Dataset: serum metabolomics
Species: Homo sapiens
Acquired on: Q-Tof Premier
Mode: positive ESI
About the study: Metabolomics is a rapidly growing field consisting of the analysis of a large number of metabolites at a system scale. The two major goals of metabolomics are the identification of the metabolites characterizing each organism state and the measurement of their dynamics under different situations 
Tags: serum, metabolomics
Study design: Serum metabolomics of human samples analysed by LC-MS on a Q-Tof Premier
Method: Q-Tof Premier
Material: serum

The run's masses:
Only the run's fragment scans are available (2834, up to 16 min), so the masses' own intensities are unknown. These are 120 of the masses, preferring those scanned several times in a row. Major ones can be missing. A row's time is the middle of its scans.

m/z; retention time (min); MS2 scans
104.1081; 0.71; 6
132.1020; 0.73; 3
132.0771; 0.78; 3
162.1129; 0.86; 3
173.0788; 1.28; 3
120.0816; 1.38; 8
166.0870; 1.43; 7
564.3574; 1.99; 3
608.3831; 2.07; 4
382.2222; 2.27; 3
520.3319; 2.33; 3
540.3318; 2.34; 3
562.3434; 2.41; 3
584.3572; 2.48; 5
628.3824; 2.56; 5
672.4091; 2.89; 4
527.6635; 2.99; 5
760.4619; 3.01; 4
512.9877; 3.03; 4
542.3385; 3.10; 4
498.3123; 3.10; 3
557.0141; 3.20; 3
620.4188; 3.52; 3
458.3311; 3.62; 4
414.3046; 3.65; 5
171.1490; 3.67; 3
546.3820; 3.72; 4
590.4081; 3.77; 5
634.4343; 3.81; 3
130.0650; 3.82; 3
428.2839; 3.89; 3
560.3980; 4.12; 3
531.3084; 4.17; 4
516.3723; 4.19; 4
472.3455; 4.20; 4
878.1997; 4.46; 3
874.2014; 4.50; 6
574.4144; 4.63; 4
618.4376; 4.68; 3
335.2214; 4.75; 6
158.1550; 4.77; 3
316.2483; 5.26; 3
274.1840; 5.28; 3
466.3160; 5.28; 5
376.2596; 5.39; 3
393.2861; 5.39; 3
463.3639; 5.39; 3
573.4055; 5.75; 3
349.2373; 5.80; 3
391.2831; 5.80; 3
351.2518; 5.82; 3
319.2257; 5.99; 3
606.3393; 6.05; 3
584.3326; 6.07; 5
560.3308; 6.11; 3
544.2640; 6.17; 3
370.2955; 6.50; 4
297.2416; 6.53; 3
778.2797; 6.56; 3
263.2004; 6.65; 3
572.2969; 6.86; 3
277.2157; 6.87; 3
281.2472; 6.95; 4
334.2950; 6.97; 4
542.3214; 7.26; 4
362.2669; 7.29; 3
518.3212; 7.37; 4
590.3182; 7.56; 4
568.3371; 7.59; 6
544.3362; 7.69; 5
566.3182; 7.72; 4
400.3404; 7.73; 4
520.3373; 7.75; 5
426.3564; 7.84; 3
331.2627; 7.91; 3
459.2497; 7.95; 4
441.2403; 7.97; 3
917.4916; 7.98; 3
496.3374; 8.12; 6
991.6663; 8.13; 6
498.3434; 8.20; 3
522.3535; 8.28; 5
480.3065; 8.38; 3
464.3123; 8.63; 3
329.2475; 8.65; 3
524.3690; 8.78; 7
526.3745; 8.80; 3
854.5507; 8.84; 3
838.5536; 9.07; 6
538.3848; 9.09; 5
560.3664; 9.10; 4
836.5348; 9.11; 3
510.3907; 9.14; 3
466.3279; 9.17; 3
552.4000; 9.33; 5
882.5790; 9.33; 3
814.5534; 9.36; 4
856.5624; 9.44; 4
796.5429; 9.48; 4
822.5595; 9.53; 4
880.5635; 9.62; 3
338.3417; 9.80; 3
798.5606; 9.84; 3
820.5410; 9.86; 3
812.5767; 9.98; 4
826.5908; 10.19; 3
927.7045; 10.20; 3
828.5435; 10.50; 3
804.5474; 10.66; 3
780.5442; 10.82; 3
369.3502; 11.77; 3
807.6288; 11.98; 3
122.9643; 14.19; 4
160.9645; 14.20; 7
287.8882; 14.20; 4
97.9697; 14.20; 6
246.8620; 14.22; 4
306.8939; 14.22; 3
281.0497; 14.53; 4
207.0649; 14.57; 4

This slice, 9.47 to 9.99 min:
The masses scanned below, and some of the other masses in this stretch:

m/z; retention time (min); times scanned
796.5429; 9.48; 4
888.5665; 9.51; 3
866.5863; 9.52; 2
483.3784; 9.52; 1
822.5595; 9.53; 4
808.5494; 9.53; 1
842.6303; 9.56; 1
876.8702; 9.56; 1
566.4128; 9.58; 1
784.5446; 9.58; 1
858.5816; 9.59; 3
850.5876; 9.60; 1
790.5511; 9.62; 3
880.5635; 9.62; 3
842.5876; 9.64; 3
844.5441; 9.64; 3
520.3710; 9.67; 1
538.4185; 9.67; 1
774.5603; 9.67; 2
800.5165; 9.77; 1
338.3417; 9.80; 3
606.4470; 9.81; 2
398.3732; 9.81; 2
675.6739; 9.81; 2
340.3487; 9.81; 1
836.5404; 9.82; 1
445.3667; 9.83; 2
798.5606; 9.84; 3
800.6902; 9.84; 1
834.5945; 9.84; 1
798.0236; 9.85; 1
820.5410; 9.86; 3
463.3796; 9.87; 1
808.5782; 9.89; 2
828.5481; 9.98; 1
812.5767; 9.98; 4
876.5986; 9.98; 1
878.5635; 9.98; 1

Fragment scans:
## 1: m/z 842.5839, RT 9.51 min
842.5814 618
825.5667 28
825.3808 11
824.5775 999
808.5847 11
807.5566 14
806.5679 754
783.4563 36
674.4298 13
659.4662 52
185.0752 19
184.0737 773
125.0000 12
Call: Precursor loses H2O to 824.5775, 2 H2O to 806.5679.

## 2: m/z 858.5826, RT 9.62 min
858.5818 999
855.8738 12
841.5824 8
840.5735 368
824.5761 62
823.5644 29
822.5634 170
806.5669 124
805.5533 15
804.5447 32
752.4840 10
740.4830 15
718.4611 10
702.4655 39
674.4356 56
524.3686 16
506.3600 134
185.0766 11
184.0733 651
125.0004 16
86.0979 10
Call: [M+H]+ of C46H84NO11P; a weak lead is CCCCCCCCCCCCCCCCCC(=O)OCC(COP(=O)([O-])OCC[N+](C)(C)C)OC(=O)CCCC=CCC1C(O)CC(=O)C1C=CC(O)CCCCC or something close to it. Estimated probability 0.50.
Assigned peaks: 184.0733 C5H15NO4P+ | 506.3600 C26H53NO6P+ | 804.5447 C42H79NO11P+ (loss of C4H6) | 822.5634 C46H81NO9P+ (loss of 2 H2O) | 840.5735 C46H83NO10P+ (loss of H2O) | 858.5818 C46H85NO11P+ (precursor)

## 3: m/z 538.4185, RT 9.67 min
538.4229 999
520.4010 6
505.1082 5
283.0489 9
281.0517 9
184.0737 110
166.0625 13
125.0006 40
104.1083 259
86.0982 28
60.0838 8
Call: C28H60NO6P, [M+H]+: LPC O-20:0 or an isomer (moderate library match). The spectrum gives chain length, not branching or attachment site. Class: ether lysophosphatidylcholine.
Assigned peaks: 104.1083 C5H14NO+ | 125.0006 C2H6O4P+ | 166.0625 C5H13NO3P+ | 184.0737 C5H15NO4P+ | 538.4229 C28H61NO6P+ (precursor)

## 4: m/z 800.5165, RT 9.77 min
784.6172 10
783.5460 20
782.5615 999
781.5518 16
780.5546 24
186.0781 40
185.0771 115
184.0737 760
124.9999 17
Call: Lipid: PC 38:9 (C46H74NO8P, [M+H]+). Only the total of carbons and double bonds is known.
Assigned peaks: 184.0737 C5H15NO4P+

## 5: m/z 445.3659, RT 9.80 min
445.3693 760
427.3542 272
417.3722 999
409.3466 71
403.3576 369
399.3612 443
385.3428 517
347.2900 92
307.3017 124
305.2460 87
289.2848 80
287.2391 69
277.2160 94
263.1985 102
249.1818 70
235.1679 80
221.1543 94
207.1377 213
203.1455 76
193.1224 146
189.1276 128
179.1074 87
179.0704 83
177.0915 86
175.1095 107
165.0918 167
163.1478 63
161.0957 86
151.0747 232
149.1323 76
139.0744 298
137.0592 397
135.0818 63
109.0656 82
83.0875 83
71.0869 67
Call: Ion formula C29H49O3+; adduct and structure open. Estimated probability 0.97. Likely class: Prenol lipids.
Chance of each structure for C29H48O3 [M+H]+: CC(=O)Oc1cc(C)c2c(c1)CCC(C)(CCCC(C)CCCC(C)CCCC(C)C)O2: 17% | CC(=CCC1=C(C)C(=O)C2(C)OC2(C)C1=O)CCCC(C)CCCC(C)CCCC(C)C: 5% | Cc1c(C)c2c(c(C)c1O)CC(=O)C(C)(CCCC(C)CCCC(C)CCCC(C)C)O2: 3% | none of these: 75%
Assigned peaks: 71.0869 C5H11+ | 109.0656 C7H9O+ | 135.0818 C9H11O+ | 137.0592 C8H9O2+ | 149.1323 C11H17+ | 151.0747 C9H11O2+ | 161.0957 C11H13O+ | 163.1478 C12H19+ | 165.0918 C10H13O2+ | 177.0915 C11H13O2+ | 179.0704 C10H11O3+ | 179.1074 C11H15O2+ | 189.1276 C13H17O+ | 193.1224 C12H17O2+ | 203.1455 C14H19O+ | 207.1377 C13H19O2+ | 221.1543 C14H21O2+ | 277.2160 C18H29O2+ (loss of C11H20O) | 287.2391 C20H31O+ (loss of C9H18O2) | 307.3017 C21H39O+ (loss of C8H10O2) | 399.3612 C28H47O+ (loss of CH2O2) | 403.3576 C27H47O2+ (loss of C2H2O) | 409.3466 C29H45O+ (loss of 2 H2O) | 417.3722 C28H49O2+ (loss of CO) | 445.3693 C29H49O3+ (precursor)

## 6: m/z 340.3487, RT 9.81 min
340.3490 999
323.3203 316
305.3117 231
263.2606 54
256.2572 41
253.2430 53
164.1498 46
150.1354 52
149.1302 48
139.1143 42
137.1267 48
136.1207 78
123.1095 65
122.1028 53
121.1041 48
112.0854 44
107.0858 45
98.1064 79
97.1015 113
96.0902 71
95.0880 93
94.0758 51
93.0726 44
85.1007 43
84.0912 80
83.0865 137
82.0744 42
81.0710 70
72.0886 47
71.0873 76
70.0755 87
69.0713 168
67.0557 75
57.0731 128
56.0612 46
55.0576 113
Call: Small ions: 107.0858 C8H11+, 97.1015 C7H13+, 85.1007 C6H13+, 83.0865 C6H11+, 81.0710 C6H9+, 69.0713 C5H9+, 67.0557 C5H7+.

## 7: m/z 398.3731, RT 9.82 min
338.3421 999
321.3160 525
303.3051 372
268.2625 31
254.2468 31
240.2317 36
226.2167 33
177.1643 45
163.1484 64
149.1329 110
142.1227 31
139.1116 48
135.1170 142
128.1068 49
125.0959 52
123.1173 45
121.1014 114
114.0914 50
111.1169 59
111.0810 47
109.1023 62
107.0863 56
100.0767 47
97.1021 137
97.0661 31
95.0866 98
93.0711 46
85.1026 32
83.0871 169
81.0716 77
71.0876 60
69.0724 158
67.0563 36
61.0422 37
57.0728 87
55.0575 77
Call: Small ions: 111.1169 C8H15+, 109.1023 C8H13+, 107.0863 C8H11+, 97.1021 C7H13+, 95.0866 C7H11+, 83.0871 C6H11+, 81.0716 C6H9+. Ranked ion formulas (unconfirmed): C23H48N3O2+, score 0.28.

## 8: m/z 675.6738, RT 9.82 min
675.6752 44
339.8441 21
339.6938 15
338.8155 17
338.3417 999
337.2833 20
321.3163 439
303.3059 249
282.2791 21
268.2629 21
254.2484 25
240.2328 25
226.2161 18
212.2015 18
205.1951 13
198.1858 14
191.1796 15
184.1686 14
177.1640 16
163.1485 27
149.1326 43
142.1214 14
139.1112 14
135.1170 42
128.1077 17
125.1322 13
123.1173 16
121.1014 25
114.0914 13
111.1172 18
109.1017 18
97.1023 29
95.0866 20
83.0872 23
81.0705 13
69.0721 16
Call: Ion formula C44H87N2O2+; adduct and structure open. Estimated probability 0.98.
Assigned peaks: 135.1170 C10H15+ | 149.1326 C11H17+ | 303.3059 C22H39+ | 321.3163 C22H41O+ | 338.3417 C22H44NO+ | 675.6752 C44H87N2O2+ (precursor)

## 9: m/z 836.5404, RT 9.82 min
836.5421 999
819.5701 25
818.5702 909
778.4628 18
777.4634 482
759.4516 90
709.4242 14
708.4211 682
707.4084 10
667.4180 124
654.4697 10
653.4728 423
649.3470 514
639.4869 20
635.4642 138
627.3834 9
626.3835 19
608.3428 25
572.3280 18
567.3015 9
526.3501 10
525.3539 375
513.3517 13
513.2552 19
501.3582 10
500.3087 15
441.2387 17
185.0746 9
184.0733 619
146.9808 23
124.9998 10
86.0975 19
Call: Best ion formula, uncertain: C44H80NNaO10P+. Another ion of the same compound would help confirm this. Estimated probability 0.75.
Assigned peaks: 649.3470 C33H55NaO9P+ (loss of C11H25NO) | 708.4211 C36H64NNaO9P+ (loss of C8H16O) | 836.5421 C44H80NNaO10P+ (precursor)

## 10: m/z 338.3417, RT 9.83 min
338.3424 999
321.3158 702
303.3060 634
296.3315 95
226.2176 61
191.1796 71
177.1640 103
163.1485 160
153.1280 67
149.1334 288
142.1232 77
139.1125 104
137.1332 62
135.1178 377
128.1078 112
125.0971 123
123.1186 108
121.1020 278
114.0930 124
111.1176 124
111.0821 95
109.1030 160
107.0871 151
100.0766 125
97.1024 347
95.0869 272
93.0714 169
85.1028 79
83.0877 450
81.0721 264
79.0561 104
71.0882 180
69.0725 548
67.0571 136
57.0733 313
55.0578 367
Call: Ion C22H44NO+, likely [M+H]+ of C22H43NO; structure open. Estimated probability 0.97. Likely class: Fatty Acyls.
Assigned peaks: 85.1028 C6H13+ | 93.0714 C7H9+ | 95.0869 C7H11+ | 97.1024 C7H13+ | 100.0766 C5H10NO+ | 107.0871 C8H11+ | 109.1030 C8H13+ | 111.0821 C7H11O+ | 111.1176 C8H15+ | 114.0930 C6H12NO+ | 121.1020 C9H13+ | 123.1186 C9H15+ | 125.0971 C8H13O+ | 128.1078 C7H14NO+ | 135.1178 C10H15+ | 137.1332 C10H17+ | 139.1125 C9H15O+ (loss of C13H29N) | 142.1232 C8H16NO+ (loss of C14H28) | 149.1334 C11H17+ | 153.1280 C10H17O+ (loss of C12H27N) | 163.1485 C12H19+ | 177.1640 C13H21+ | 226.2176 C14H28NO+ (loss of C8H16) | 296.3315 C20H42N+ (loss of C2H2O) | 303.3060 C22H39+ (loss of H2O + NH3) | 321.3158 C22H41O+ (loss of NH3) | 338.3424 C22H44NO+ (precursor)

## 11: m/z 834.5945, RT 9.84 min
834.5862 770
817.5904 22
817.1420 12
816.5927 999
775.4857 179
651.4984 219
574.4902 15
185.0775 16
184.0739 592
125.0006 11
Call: Fragments are those of a phosphatidylcholine. Mass fits PC 40:6, C48H84NO8P, as [M+H]+. Sum composition; the individual chains are not resolved.
Assigned peaks: 184.0739 C5H15NO4P+ | 816.5927 C48H83NO7P+ (loss of H2O)

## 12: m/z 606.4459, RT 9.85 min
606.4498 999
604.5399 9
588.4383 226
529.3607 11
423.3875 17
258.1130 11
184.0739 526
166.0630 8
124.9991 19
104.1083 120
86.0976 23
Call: LPC 24:1, C32H64NO7P, [M+H]+; lysophosphatidylcholine by its class-specific fragments.
Assigned peaks: 86.0976 C5H12N+ | 104.1083 C5H14NO+ | 184.0739 C5H15NO4P+ | 588.4383 C32H63NO6P+ (loss of H2O) | 606.4498 C32H65NO7P+ (precursor)

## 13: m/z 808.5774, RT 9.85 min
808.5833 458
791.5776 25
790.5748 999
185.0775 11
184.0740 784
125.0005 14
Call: Ion C46H83NO8P+, likely [M+H]+ of C46H82NO8P; structure open. Estimated probability 0.93. Likely class: Glycerophospholipids.
Assigned peaks: 184.0740 C5H15NO4P+ | 790.5748 C46H81NO7P+ (loss of H2O) | 808.5833 C46H83NO8P+ (precursor)

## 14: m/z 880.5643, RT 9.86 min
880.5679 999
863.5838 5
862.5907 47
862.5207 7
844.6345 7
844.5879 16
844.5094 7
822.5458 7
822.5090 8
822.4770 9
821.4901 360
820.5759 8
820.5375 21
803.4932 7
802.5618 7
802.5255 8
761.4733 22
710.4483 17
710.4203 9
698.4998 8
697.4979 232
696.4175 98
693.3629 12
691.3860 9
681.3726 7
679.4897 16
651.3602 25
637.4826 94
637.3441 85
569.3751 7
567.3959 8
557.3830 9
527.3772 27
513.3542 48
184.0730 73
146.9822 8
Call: This mass peaks at the same time as that of scan 2, and together they fit one molecule, C46H84NO11P, as [M+H]+ there and [M+Na]+ here. The ion is then C46H84NNaO11P+.

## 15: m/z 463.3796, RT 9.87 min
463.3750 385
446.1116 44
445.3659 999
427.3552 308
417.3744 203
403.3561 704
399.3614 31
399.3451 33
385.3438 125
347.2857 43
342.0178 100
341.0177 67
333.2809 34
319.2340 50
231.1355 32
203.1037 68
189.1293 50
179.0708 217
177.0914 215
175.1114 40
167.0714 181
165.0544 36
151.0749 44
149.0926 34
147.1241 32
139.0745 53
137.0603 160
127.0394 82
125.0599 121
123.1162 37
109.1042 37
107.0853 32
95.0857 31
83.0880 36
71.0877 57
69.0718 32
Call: Ion C29H51O4+, likely [M+H]+ of C29H50O4; structure open. Estimated probability 0.79.
Chance of each structure for C29H50O4 [M+H]+: CC1=C(C)C(=O)C2(CCC(C)(O)CCCC(C)CCCC(C)CCCC(C)C)OC2(C)C1=O: 12% | Alpha-Tocospiro A, CC(=O)C1(O)C(C)=C(C)C(=O)C12CCC(C)(CCCC(C)CCCC(C)CCCC(C)C)O2: 8% | CC1=C(CCC(C)(O)CCCC(C)CCCC(C)CCCC(C)C)C(=O)C2(C)OC2(C)C1=O: 8% | CC(=O)C12OC(C)(CCCC(C)CCCC(C)CCCC(C)C)CCC1(O)C(=O)C(C)=C2C: 6% | CC1=C(C)C(=O)C2(CCC(C)(CCCC(C)CCCC(C)CCCC(C)C)O2)C(C)(O)C1=O: 4% | none of these: 62%
Assigned peaks: 125.0599 C7H9O2+ | 127.0394 C6H7O3+ | 137.0603 C8H9O2+ | 151.0749 C9H11O2+ | 167.0714 C9H11O3+ | 175.1114 C12H15O+ | 177.0914 C11H13O2+ | 179.0708 C10H11O3+ | 189.1293 C13H17O+ | 403.3561 C27H47O2+ (loss of C2H4O2) | 417.3744 C28H49O2+ (loss of CH2O2) | 445.3659 C29H49O3+ (loss of H2O) | 463.3750 C29H51O4+ (precursor)

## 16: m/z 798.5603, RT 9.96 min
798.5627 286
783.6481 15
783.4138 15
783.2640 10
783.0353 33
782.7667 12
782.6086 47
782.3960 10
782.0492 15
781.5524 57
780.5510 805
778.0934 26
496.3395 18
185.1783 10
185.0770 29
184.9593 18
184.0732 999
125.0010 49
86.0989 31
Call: Lipid PC 36:4;O (C44H80NO9P, [M+H]+); chains and positions are not fixed. Estimated probability 0.93.
Assigned peaks: 125.0010 C2H6O4P+ | 184.0732 C5H15NO4P+ | 780.5510 C44H79NO8P+ (loss of H2O) | 798.5627 C44H81NO9P+ (precursor)

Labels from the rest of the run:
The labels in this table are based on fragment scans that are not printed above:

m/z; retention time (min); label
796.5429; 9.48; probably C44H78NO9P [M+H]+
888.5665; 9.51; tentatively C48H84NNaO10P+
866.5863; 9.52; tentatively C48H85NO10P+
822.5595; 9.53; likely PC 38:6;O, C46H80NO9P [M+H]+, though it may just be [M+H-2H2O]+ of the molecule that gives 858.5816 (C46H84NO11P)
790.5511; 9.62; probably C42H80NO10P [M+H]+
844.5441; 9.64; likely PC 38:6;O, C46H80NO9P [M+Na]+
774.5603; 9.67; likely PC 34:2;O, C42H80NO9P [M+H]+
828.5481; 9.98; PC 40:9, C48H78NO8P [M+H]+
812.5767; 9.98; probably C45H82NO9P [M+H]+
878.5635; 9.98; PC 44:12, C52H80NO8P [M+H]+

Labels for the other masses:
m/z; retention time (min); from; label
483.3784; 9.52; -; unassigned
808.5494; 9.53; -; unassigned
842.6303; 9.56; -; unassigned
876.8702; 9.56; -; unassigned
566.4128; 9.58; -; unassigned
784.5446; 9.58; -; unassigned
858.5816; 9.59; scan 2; tentatively CCCCCCCCCCCCCCCCCC(=O)OCC(COP(=O)([O-])OCC[N+](C)(C)C)OC(=O)CCCC=CCC1C(O)CC(=O)C1C=CC(O)CCCCC or an isomer, C46H84NO11P [M+H]+
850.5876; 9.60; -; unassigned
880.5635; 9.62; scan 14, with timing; probably [M+Na]+ of the molecule that gives 858.5816 (C46H84NO11P)
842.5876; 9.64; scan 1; unassigned
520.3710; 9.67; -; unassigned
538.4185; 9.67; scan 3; tentatively LPC O-20:0 or an isomer, C28H60NO6P [M+H]+
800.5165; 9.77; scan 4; PC 38:9, C46H74NO8P [M+H]+
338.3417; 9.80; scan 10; probably C22H43NO [M+H]+
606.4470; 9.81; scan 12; LPC 24:1, C32H64NO7P [M+H]+
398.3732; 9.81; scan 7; unassigned
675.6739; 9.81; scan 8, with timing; probably [2M+H]+ of the molecule that gives 338.3417 (C22H43NO)
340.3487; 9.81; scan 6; unassigned
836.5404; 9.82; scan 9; tentatively C44H80NNaO10P+
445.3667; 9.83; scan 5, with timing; probably [M+H-H2O]+ of the molecule that gives 463.3796 (C29H50O4)
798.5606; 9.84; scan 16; PC 36:4;O, C44H80NO9P [M+H]+
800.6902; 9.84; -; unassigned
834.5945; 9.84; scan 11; PC 40:6, C48H84NO8P [M+H]+
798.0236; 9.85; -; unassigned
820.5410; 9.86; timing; probably [M+Na]+ of the molecule that gives 798.5606 (PC 36:4;O)
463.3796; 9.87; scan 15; probably C29H50O4 [M+H]+
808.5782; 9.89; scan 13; probably C46H82NO8P [M+H]+
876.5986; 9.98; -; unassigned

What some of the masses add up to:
- At 9.59 min, 2 masses probably come from one molecule, tentatively CCCCCCCCCCCCCCCCCC(=O)OCC(COP(=O)([O-])OCC[N+](C)(C)C)OC(=O)CCCC=CCC1C(O)CC(=O)C1C=CC(O)CCCCC or an isomer (C46H84NO11P): 858.5816 [M+H]+ and 880.5635 [M+Na]+.
- At 9.80 min, 2 masses probably come from one molecule, C22H43NO: 338.3417 [M+H]+ and 675.6739 [2M+H]+.
- At 9.84 min, 2 masses probably come from one molecule, PC 36:4;O (C44H80NO9P): 798.5606 [M+H]+ and 820.5410 [M+Na]+.
- At 9.87 min, 2 masses probably come from one molecule, C29H50O4: 463.3796 [M+H]+ and 445.3667 [M+H-H2O]+.